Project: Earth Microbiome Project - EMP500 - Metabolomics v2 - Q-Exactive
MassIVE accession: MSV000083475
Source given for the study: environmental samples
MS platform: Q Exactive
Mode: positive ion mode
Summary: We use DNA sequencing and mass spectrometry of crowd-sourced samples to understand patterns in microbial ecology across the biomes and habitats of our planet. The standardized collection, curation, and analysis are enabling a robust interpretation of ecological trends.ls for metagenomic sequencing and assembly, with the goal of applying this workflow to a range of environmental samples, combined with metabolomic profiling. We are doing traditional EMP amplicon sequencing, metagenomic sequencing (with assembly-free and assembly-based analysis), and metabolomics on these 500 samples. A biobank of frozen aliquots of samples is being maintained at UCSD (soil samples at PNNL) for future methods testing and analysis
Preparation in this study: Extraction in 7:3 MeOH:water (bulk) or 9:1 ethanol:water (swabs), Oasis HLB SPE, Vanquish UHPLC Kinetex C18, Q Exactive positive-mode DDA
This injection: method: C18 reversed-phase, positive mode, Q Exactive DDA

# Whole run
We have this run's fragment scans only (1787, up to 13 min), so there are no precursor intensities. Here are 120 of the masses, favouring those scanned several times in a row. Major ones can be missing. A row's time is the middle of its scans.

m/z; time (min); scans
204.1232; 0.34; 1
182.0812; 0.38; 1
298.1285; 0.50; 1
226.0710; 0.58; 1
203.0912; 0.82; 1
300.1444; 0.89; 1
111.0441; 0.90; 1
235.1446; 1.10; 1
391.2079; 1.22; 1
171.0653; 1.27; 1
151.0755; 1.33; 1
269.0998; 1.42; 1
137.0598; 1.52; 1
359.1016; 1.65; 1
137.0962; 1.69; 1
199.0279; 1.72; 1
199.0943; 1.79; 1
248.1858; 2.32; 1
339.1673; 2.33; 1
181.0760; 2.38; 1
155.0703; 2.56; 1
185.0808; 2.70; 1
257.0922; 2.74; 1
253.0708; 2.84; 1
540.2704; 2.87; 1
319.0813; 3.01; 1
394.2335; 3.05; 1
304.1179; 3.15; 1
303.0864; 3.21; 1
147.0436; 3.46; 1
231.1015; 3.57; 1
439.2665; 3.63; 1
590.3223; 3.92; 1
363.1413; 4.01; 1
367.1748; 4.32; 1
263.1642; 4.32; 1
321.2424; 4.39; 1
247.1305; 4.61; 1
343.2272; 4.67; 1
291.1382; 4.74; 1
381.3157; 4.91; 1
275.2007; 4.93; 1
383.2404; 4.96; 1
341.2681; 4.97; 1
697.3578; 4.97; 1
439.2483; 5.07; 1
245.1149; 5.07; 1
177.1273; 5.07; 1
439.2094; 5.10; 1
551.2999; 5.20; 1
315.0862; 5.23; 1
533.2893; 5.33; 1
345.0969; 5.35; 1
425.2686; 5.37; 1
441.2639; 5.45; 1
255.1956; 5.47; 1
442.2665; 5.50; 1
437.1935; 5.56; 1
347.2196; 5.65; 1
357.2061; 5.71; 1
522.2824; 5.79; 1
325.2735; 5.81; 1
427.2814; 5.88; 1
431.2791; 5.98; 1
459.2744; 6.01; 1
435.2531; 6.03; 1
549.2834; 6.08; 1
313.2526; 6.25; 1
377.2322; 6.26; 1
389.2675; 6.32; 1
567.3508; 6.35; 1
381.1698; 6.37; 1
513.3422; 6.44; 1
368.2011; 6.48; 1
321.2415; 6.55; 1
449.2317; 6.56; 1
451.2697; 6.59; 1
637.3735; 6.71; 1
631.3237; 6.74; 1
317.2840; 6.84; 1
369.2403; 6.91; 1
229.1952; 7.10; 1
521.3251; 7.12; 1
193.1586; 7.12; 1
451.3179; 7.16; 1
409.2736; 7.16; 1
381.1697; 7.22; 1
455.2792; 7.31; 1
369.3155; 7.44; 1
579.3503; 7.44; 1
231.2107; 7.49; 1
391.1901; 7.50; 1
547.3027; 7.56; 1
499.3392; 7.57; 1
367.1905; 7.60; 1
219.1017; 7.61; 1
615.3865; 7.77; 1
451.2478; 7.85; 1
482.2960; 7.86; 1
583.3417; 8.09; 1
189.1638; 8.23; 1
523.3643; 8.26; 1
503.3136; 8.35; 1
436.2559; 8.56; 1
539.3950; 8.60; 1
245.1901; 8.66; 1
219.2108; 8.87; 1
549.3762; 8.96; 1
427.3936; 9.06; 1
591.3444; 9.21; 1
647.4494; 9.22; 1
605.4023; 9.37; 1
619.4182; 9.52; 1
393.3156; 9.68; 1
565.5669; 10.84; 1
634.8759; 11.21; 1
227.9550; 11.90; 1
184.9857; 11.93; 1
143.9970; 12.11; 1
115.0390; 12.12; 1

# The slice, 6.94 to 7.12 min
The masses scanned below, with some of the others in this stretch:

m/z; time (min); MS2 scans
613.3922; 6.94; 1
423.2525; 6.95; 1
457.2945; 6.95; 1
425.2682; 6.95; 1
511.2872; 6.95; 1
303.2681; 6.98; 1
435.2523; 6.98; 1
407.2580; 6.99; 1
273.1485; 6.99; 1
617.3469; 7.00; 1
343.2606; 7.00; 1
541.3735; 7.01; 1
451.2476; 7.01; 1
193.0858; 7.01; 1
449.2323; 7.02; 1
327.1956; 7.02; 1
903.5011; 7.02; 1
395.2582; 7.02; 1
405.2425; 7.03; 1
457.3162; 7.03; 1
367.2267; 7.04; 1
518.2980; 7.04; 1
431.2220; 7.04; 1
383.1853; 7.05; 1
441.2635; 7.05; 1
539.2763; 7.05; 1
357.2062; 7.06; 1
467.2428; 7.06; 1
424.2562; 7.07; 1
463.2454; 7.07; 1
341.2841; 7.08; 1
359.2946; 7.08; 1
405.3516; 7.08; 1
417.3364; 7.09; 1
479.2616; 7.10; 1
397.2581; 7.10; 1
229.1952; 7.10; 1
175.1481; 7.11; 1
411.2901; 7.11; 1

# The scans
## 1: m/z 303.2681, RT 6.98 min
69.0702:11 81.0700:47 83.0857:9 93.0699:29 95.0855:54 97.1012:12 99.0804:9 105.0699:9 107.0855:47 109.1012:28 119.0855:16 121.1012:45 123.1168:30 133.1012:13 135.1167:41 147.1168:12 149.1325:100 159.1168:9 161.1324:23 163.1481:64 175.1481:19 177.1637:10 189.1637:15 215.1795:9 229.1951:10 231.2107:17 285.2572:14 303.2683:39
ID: Composition C21H35O+; not identified further. Confidence 1.00.
Peak assignments: 69.0702 C5H9+; 81.0700 C6H9+; 83.0857 C6H11+; 93.0699 C7H9+; 95.0855 C7H11+; 97.1012 C7H13+; 99.0804 C6H11O+; 105.0699 C8H9+ loss of C13H26O; 107.0855 C8H11+ loss of C13H24O; 109.1012 C8H13+ loss of C13H22O; 119.0855 C9H11+ loss of C12H24O; 123.1168 C9H15+ loss of C12H20O; 147.1168 C11H15+ loss of C10H20O; 149.1325 C11H17+ loss of C10H18O; 159.1168 C12H15+ loss of C9H20O; 161.1324 C12H17+ loss of C9H18O; 163.1481 C12H19+ loss of C9H16O; 175.1481 C13H19+ loss of C8H16O; 177.1637 C13H21+ loss of C8H14O; 189.1637 C14H21+ loss of C7H14O; 215.1795 C16H23+ loss of C5H12O; 229.1951 C17H25+ loss of C4H10O; 231.2107 C17H27+ loss of C4H8O; 285.2572 C21H33+ loss of H2O; 303.2683 C21H35O+ (precursor)

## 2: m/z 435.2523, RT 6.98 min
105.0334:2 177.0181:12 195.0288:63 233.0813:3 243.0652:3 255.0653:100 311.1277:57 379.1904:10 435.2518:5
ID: C28H35O4+; most likely C28H34O4 as [M+H]+. No structure assigned. Confidence 0.72.
Peak assignments: 177.0181 C9H5O4+; 255.0653 C15H11O4+ loss of C13H24; 311.1277 C19H19O4+ loss of C9H16; 379.1904 C24H27O4+ loss of C4H8; 435.2518 C28H35O4+ (precursor)

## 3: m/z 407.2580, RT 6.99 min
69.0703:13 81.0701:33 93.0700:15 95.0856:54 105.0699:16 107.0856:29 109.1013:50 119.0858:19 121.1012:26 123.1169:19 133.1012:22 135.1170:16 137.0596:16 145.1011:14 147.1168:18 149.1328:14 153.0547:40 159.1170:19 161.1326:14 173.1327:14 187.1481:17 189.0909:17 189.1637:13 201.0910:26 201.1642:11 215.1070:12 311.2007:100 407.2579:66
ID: Ion formula probably C27H35O3+. A better scan would help confirm this. Confidence 0.78.
Peak assignments: 69.0703 C5H9+; 81.0701 C6H9+; 93.0700 C7H9+; 95.0856 C7H11+; 105.0699 C8H9+; 107.0856 C8H11+; 109.1013 C8H13+; 119.0858 C9H11+; 123.1169 C9H15+; 137.0596 C8H9O2+; 145.1011 C11H13+; 147.1168 C11H15+; 149.1328 C11H17+; 153.0547 C8H9O3+; 159.1170 C12H15+; 161.1326 C12H17+; 173.1327 C13H17+; 187.1481 C14H19+; 189.0909 C12H13O2+; 189.1637 C14H21+; 201.0910 C13H13O2+; 201.1642 C15H21+; 215.1070 C14H15O2+ loss of C13H20O; 311.2007 C21H27O2+ loss of C6H8O; 407.2579 C27H35O3+ (precursor)

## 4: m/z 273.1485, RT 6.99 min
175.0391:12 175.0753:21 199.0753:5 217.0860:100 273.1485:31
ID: Composition C17H21O3+; not identified further. Confidence 0.99.
Peak assignments: 175.0391 C10H7O3+ loss of C7H14; 175.0753 C11H11O2+ loss of C6H10O; 199.0753 C13H11O2+ loss of C4H10O; 217.0860 C13H13O3+ loss of C4H8; 273.1485 C17H21O3+ (precursor)

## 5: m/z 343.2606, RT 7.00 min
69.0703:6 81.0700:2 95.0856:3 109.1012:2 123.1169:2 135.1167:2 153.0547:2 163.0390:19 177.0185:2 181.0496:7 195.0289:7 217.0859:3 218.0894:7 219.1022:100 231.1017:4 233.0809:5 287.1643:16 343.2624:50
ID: Composition C21H36NaO2+; not identified further. This ion alone may not settle the call. Much of the strong signal is not assigned to this ion.

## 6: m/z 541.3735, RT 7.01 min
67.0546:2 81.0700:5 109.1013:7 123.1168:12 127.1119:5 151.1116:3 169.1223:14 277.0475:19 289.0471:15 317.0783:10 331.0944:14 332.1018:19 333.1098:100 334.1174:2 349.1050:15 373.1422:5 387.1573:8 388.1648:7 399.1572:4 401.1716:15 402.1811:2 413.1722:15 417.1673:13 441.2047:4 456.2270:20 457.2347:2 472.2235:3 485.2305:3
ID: Ion formula probably C30H53O8+. Much of the strong signal is not assigned to this ion.

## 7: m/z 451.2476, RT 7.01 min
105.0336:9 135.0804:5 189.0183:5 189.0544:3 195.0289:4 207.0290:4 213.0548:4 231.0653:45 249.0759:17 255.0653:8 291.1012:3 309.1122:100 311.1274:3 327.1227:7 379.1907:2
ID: Composition C28H35O5+; not identified further. Confidence 1.00.
Peak assignments: 105.0336 C7H5O+; 135.0804 C9H11O+; 195.0289 C9H7O5+; 213.0548 C13H9O3+; 231.0653 C13H11O4+; 249.0759 C13H13O5+; 255.0653 C15H11O4+ loss of C13H24O; 309.1122 C19H17O4+ loss of C9H18O; 327.1227 C19H19O5+ loss of C9H16

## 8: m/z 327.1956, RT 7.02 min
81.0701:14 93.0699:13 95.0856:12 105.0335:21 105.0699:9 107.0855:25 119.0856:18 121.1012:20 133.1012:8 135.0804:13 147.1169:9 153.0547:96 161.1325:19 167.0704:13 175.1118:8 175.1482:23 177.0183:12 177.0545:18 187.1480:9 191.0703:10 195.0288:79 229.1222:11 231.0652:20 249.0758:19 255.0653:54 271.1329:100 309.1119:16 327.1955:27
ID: Composition C21H27O3+; not identified further. Confidence 0.99.
Peak assignments: 81.0701 C6H9+; 93.0699 C7H9+; 95.0856 C7H11+; 105.0335 C7H5O+; 105.0699 C8H9+; 107.0855 C8H11+; 119.0856 C9H11+; 135.0804 C9H11O+ loss of C12H16O2; 147.1169 C11H15+ loss of C10H12O3; 153.0547 C8H9O3+ loss of C13H18; 161.1325 C12H17+ loss of C9H10O3; 167.0704 C9H11O3+ loss of C12H16; 175.1118 C12H15O+ loss of C9H12O2; 175.1482 C13H19+ loss of C8H8O3; 177.0545 C10H9O3+ loss of C11H18; 187.1480 C14H19+ loss of C7H8O3; 191.0703 C11H11O3+ loss of C10H16; 229.1222 C15H17O2+ loss of C6H10O; 271.1329 C17H19O3+ loss of C4H8; 327.1955 C21H27O3+ (precursor)

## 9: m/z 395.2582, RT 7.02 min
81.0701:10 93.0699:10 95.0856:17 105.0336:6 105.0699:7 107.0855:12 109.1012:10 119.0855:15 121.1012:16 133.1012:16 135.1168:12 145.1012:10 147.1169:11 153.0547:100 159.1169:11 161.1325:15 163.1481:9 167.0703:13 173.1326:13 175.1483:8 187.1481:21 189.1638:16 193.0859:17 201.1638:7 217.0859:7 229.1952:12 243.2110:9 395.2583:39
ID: Composition C26H35O3+; not identified further. Confidence 0.99.
Peak assignments: 81.0701 C6H9+; 93.0699 C7H9+; 95.0856 C7H11+; 105.0336 C7H5O+; 105.0699 C8H9+; 107.0855 C8H11+; 109.1012 C8H13+; 119.0855 C9H11+; 145.1012 C11H13+; 147.1169 C11H15+; 153.0547 C8H9O3+; 159.1169 C12H15+; 161.1325 C12H17+; 163.1481 C12H19+; 167.0703 C9H11O3+; 173.1326 C13H17+; 175.1483 C13H19+; 187.1481 C14H19+; 189.1638 C14H21+; 193.0859 C11H13O3+; 201.1638 C15H21+ loss of C11H14O3; 217.0859 C13H13O3+ loss of C13H22; 229.1952 C17H25+ loss of C9H10O3; 243.2110 C18H27+ loss of C8H8O3; 395.2583 C26H35O3+ (precursor)

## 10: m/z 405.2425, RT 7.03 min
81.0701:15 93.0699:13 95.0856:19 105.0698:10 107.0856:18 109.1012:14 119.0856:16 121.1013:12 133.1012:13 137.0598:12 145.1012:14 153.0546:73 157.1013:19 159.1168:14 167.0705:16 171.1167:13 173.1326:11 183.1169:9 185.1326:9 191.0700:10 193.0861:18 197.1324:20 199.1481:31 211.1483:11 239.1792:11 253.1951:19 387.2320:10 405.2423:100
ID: Ion formula probably C27H33O3+. Confidence 0.76.
Peak assignments: 81.0701 C6H9+; 93.0699 C7H9+; 95.0856 C7H11+; 105.0698 C8H9+; 107.0856 C8H11+; 109.1012 C8H13+; 119.0856 C9H11+; 137.0598 C8H9O2+; 145.1012 C11H13+; 153.0546 C8H9O3+; 157.1013 C12H13+; 159.1168 C12H15+; 167.0705 C9H11O3+; 171.1167 C13H15+; 173.1326 C13H17+; 183.1169 C14H15+; 185.1326 C14H17+; 191.0700 C11H11O3+; 193.0861 C11H13O3+; 197.1324 C15H17+; 199.1481 C15H19+; 211.1483 C16H19+ loss of C11H14O3; 239.1792 C18H23+ loss of C9H10O3; 253.1951 C19H25+ loss of C8H8O3; 387.2320 C27H31O2+ loss of H2O; 405.2423 C27H33O3+ (precursor)

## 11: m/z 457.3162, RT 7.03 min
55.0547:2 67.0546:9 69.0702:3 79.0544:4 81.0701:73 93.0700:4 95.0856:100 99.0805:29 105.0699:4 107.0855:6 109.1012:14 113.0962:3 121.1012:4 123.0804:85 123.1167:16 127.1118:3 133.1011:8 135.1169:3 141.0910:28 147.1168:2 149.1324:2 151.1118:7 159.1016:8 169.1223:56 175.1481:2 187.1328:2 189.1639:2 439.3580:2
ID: Formula only (level 4): C25H44O7, [M+H]+.
Peak assignments: 67.0546 C5H7+; 81.0701 C6H9+; 93.0700 C7H9+; 95.0856 C7H11+; 99.0805 C6H11O+; 105.0699 C8H9+; 107.0855 C8H11+; 109.1012 C8H13+; 123.0804 C8H11O+; 123.1167 C9H15+; 141.0910 C8H13O2+; 151.1118 C10H15O+; 159.1016 C8H15O3+; 169.1223 C10H17O2+

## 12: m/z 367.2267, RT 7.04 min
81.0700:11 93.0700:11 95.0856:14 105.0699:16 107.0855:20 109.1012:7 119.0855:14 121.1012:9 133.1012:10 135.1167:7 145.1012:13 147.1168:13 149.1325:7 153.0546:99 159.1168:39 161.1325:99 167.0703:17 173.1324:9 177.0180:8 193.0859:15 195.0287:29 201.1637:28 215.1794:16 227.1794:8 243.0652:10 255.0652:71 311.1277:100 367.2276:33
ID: Ion formula probably C24H31O3+. A better scan would help confirm this. Confidence 0.89.
Peak assignments: 81.0700 C6H9+; 93.0700 C7H9+; 95.0856 C7H11+; 105.0699 C8H9+; 107.0855 C8H11+; 109.1012 C8H13+; 119.0855 C9H11+; 145.1012 C11H13+; 147.1168 C11H15+; 149.1325 C11H17+; 153.0546 C8H9O3+; 159.1168 C12H15+; 161.1325 C12H17+; 167.0703 C9H11O3+; 173.1324 C13H17+ loss of C11H14O3; 193.0859 C11H13O3+ loss of C13H18; 201.1637 C15H21+ loss of C9H10O3; 215.1794 C16H23+ loss of C8H8O3; 227.1794 C17H23+ loss of C7H8O3; 367.2276 C24H31O3+ (precursor)

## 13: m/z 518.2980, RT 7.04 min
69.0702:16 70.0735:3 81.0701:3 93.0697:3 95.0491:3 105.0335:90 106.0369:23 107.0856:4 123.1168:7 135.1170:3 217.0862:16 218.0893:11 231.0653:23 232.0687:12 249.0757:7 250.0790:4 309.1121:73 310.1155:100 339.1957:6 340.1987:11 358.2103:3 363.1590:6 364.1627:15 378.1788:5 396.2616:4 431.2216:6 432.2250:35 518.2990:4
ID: Ion formula probably C33H41O5+. What was isolated is the M+1 isotope of that ion. Confidence 0.54.

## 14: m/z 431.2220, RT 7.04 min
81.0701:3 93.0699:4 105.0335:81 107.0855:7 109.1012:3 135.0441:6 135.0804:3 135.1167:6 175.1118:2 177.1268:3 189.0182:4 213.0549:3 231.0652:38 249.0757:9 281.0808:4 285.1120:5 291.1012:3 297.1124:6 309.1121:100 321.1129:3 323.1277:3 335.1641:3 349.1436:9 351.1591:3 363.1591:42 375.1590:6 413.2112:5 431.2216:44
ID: Composition C28H31O4+; not identified further. Confidence 0.95. Likely class: Benzene and substituted derivatives.
Peak assignments: 93.0699 C7H9+; 105.0335 C7H5O+; 107.0855 C8H11+; 135.0441 C8H7O2+; 231.0652 C13H11O4+; 285.1120 C17H17O4+ loss of C11H14; 297.1124 C18H17O4+ loss of C10H14; 309.1121 C19H17O4+ loss of C9H14; 349.1436 C22H21O4+ loss of C6H10; 363.1591 C23H23O4+ loss of C5H8; 375.1590 C24H23O4+ loss of C4H8; 413.2112 C28H29O3+ loss of H2O; 431.2216 C28H31O4+ (precursor)

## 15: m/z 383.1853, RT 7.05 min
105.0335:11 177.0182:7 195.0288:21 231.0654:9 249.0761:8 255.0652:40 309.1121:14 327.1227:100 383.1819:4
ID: Composition C23H27O5+; not identified further. Confidence 1.00.
Peak assignments: 105.0335 C7H5O+; 177.0182 C9H5O4+; 195.0288 C9H7O5+ loss of C14H20; 231.0654 C13H11O4+ loss of C10H16O; 249.0761 C13H13O5+ loss of C10H14; 255.0652 C15H11O4+ loss of C8H16O; 309.1121 C19H17O4+ loss of C4H10O; 327.1227 C19H19O5+ loss of C4H8; 383.1819 C23H27O5+ (precursor)

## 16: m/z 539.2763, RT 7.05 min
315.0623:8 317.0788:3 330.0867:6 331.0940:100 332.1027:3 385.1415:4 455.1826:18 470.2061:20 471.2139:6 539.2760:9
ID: C33H40NaO5+; most likely C33H40O5 as [M+Na]+. No structure assigned. This ion alone may not settle the call. Confidence 0.74.
Peak assignments: 315.0623 C18H12NaO4+; 331.0940 C19H16NaO4+; 455.1826 C27H28NaO5+ loss of C6H12; 470.2061 C28H31NaO5+•; 471.2139 C28H32NaO5+ loss of C5H8; 539.2760 C33H40NaO5+ (precursor)

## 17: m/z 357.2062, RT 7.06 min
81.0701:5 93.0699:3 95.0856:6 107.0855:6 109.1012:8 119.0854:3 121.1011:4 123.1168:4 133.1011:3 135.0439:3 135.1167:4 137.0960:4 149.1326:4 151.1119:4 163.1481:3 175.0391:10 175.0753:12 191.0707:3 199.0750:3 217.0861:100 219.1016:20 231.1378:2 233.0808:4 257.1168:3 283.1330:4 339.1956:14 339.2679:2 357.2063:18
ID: Composition C22H29O4+; not identified further. Confidence 1.00.
Peak assignments: 81.0701 C6H9+; 95.0856 C7H11+; 107.0855 C8H11+; 109.1012 C8H13+; 123.1168 C9H15+; 137.0960 C9H13O+; 175.0391 C10H7O3+ loss of C12H22O; 175.0753 C11H11O2+ loss of C11H18O2; 217.0861 C13H13O3+ loss of C9H16O; 219.1016 C13H15O3+ loss of C9H14O; 233.0808 C13H13O4+ loss of C9H16; 339.1956 C22H27O3+ loss of H2O; 357.2063 C22H29O4+ (precursor)

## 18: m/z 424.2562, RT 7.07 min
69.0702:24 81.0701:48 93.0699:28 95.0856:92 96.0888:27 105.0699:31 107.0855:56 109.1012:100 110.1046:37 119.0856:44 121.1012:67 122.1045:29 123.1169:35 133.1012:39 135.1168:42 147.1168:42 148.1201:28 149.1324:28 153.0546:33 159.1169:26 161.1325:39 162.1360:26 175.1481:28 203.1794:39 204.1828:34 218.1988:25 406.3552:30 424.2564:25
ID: Small ions: 161.1325 C12H17+, 159.1169 C12H15+, 153.0546 C8H9O3+, 149.1324 C11H17+, 147.1168 C11H15+, 123.1169 C9H15+, 119.0856 C9H11+, 109.1012 C8H13+, 107.0855 C8H11+, 105.0699 C8H9+, 95.0856 C7H11+, 93.0699 C7H9+, 81.0701 C6H9+, 69.0702 C5H9+.

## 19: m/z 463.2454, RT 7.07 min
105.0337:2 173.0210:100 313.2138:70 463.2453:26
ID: Composition C27H36NaO5+; not identified further. This ion alone may not settle the call. Confidence 0.96.
Peak assignments: 173.0210 C8H6NaO3+; 313.2138 C19H30NaO2+ loss of C8H6O3; 463.2453 C27H36NaO5+ (precursor)

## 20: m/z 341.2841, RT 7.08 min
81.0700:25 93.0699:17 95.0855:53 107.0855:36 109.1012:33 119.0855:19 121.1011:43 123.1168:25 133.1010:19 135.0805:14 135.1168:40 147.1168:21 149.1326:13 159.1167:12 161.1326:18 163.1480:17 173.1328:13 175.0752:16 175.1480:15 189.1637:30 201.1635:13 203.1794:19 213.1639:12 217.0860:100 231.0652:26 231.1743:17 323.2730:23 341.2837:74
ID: Composition C24H37O+; not identified further. Confidence 0.99.
Peak assignments: 81.0700 C6H9+; 93.0699 C7H9+; 95.0855 C7H11+; 107.0855 C8H11+; 109.1012 C8H13+; 119.0855 C9H11+; 123.1168 C9H15+; 135.0805 C9H11O+; 147.1168 C11H15+ loss of C13H22O; 149.1326 C11H17+ loss of C13H20O; 159.1167 C12H15+ loss of C12H22O; 161.1326 C12H17+ loss of C12H20O; 163.1480 C12H19+ loss of C12H18O; 173.1328 C13H17+ loss of C11H20O; 175.1480 C13H19+ loss of C11H18O; 189.1637 C14H21+ loss of C10H16O; 201.1635 C15H21+ loss of C9H16O; 203.1794 C15H23+ loss of C9H14O; 213.1639 C16H21+ loss of C8H16O; 231.1743 C16H23O+ loss of C8H14; 323.2730 C24H35+ loss of H2O; 341.2837 C24H37O+ (precursor)

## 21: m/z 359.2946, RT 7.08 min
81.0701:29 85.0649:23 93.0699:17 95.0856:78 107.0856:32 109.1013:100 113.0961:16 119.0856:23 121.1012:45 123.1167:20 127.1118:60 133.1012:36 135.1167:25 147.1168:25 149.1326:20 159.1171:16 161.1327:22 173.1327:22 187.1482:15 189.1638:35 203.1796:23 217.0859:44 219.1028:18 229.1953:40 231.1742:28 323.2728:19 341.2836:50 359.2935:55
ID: Composition C24H39O2+; not identified further. Confidence 1.00.
Peak assignments: 81.0701 C6H9+; 85.0649 C5H9O+; 93.0699 C7H9+; 95.0856 C7H11+; 107.0856 C8H11+; 109.1013 C8H13+; 113.0961 C7H13O+; 119.0856 C9H11+; 123.1167 C9H15+; 127.1118 C8H15O+; 147.1168 C11H15+; 149.1326 C11H17+; 159.1171 C12H15+; 161.1327 C12H17+ loss of C12H22O2; 173.1327 C13H17+ loss of C11H22O2; 187.1482 C14H19+ loss of C10H20O2; 189.1638 C14H21+ loss of C10H18O2; 203.1796 C15H23+ loss of C9H16O2; 229.1953 C17H25+ loss of C7H14O2; 231.1742 C16H23O+ loss of C8H16O; 323.2728 C24H35+ loss of 2 H2O; 341.2836 C24H37O+ loss of H2O; 359.2935 C24H39O2+ (precursor)

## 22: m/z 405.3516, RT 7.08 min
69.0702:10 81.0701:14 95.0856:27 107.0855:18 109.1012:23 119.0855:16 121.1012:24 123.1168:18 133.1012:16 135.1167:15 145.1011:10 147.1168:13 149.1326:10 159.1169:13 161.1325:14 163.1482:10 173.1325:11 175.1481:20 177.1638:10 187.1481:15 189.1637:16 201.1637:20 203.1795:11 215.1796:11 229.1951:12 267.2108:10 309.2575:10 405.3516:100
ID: Ion formula probably C30H45+. Confidence 0.59.
Peak assignments: 69.0702 C5H9+; 81.0701 C6H9+; 95.0856 C7H11+; 107.0855 C8H11+; 109.1012 C8H13+; 119.0855 C9H11+; 123.1168 C9H15+; 145.1011 C11H13+; 147.1168 C11H15+; 149.1326 C11H17+; 159.1169 C12H15+; 161.1325 C12H17+; 163.1482 C12H19+; 173.1325 C13H17+; 175.1481 C13H19+; 177.1638 C13H21+; 187.1481 C14H19+; 189.1637 C14H21+; 201.1637 C15H21+; 203.1795 C15H23+; 215.1796 C16H23+ loss of C14H22; 229.1951 C17H25+ loss of C13H20; 267.2108 C20H27+ loss of C10H18; 309.2575 C23H33+ loss of C7H12; 405.3516 C30H45+ (precursor)

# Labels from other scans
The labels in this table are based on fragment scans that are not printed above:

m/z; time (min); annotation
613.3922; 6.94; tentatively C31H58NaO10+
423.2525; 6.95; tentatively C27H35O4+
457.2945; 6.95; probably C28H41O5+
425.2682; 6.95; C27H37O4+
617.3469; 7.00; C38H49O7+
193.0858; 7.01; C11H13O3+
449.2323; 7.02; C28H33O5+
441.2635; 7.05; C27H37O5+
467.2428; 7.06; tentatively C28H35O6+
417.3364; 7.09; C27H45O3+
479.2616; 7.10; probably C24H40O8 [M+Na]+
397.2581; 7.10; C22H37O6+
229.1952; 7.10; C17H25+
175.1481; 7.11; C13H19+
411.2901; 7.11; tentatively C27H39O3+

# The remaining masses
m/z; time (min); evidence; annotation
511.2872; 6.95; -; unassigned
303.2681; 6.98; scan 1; C21H35O+
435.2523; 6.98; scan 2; probably C28H34O4 [M+H]+
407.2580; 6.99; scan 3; tentatively C27H35O3+
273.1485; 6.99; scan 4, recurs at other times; C17H21O3+ (perhaps background, or a peak's tail)
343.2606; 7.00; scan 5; probably C21H36NaO2+ (the spectrum may be mixed)
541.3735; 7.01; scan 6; tentatively C30H53O8+ (the spectrum may be mixed)
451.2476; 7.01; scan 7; C28H35O5+
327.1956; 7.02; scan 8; C21H27O3+
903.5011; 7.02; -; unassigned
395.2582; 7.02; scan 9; C26H35O3+
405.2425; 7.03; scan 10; tentatively C27H33O3+
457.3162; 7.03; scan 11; probably C25H44O7 [M+H]+
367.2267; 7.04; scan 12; tentatively C24H31O3+
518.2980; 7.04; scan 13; perhaps an isotope peak of C33H41O5+
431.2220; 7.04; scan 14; C28H31O4+
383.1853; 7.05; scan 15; C23H27O5+
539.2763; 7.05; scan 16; probably C33H40O5 [M+Na]+
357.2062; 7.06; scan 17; C22H29O4+
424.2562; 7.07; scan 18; unassigned
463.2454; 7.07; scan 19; probably C27H36NaO5+
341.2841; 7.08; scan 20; C24H37O+
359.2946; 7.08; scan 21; C24H39O2+
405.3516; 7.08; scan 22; tentatively C30H45+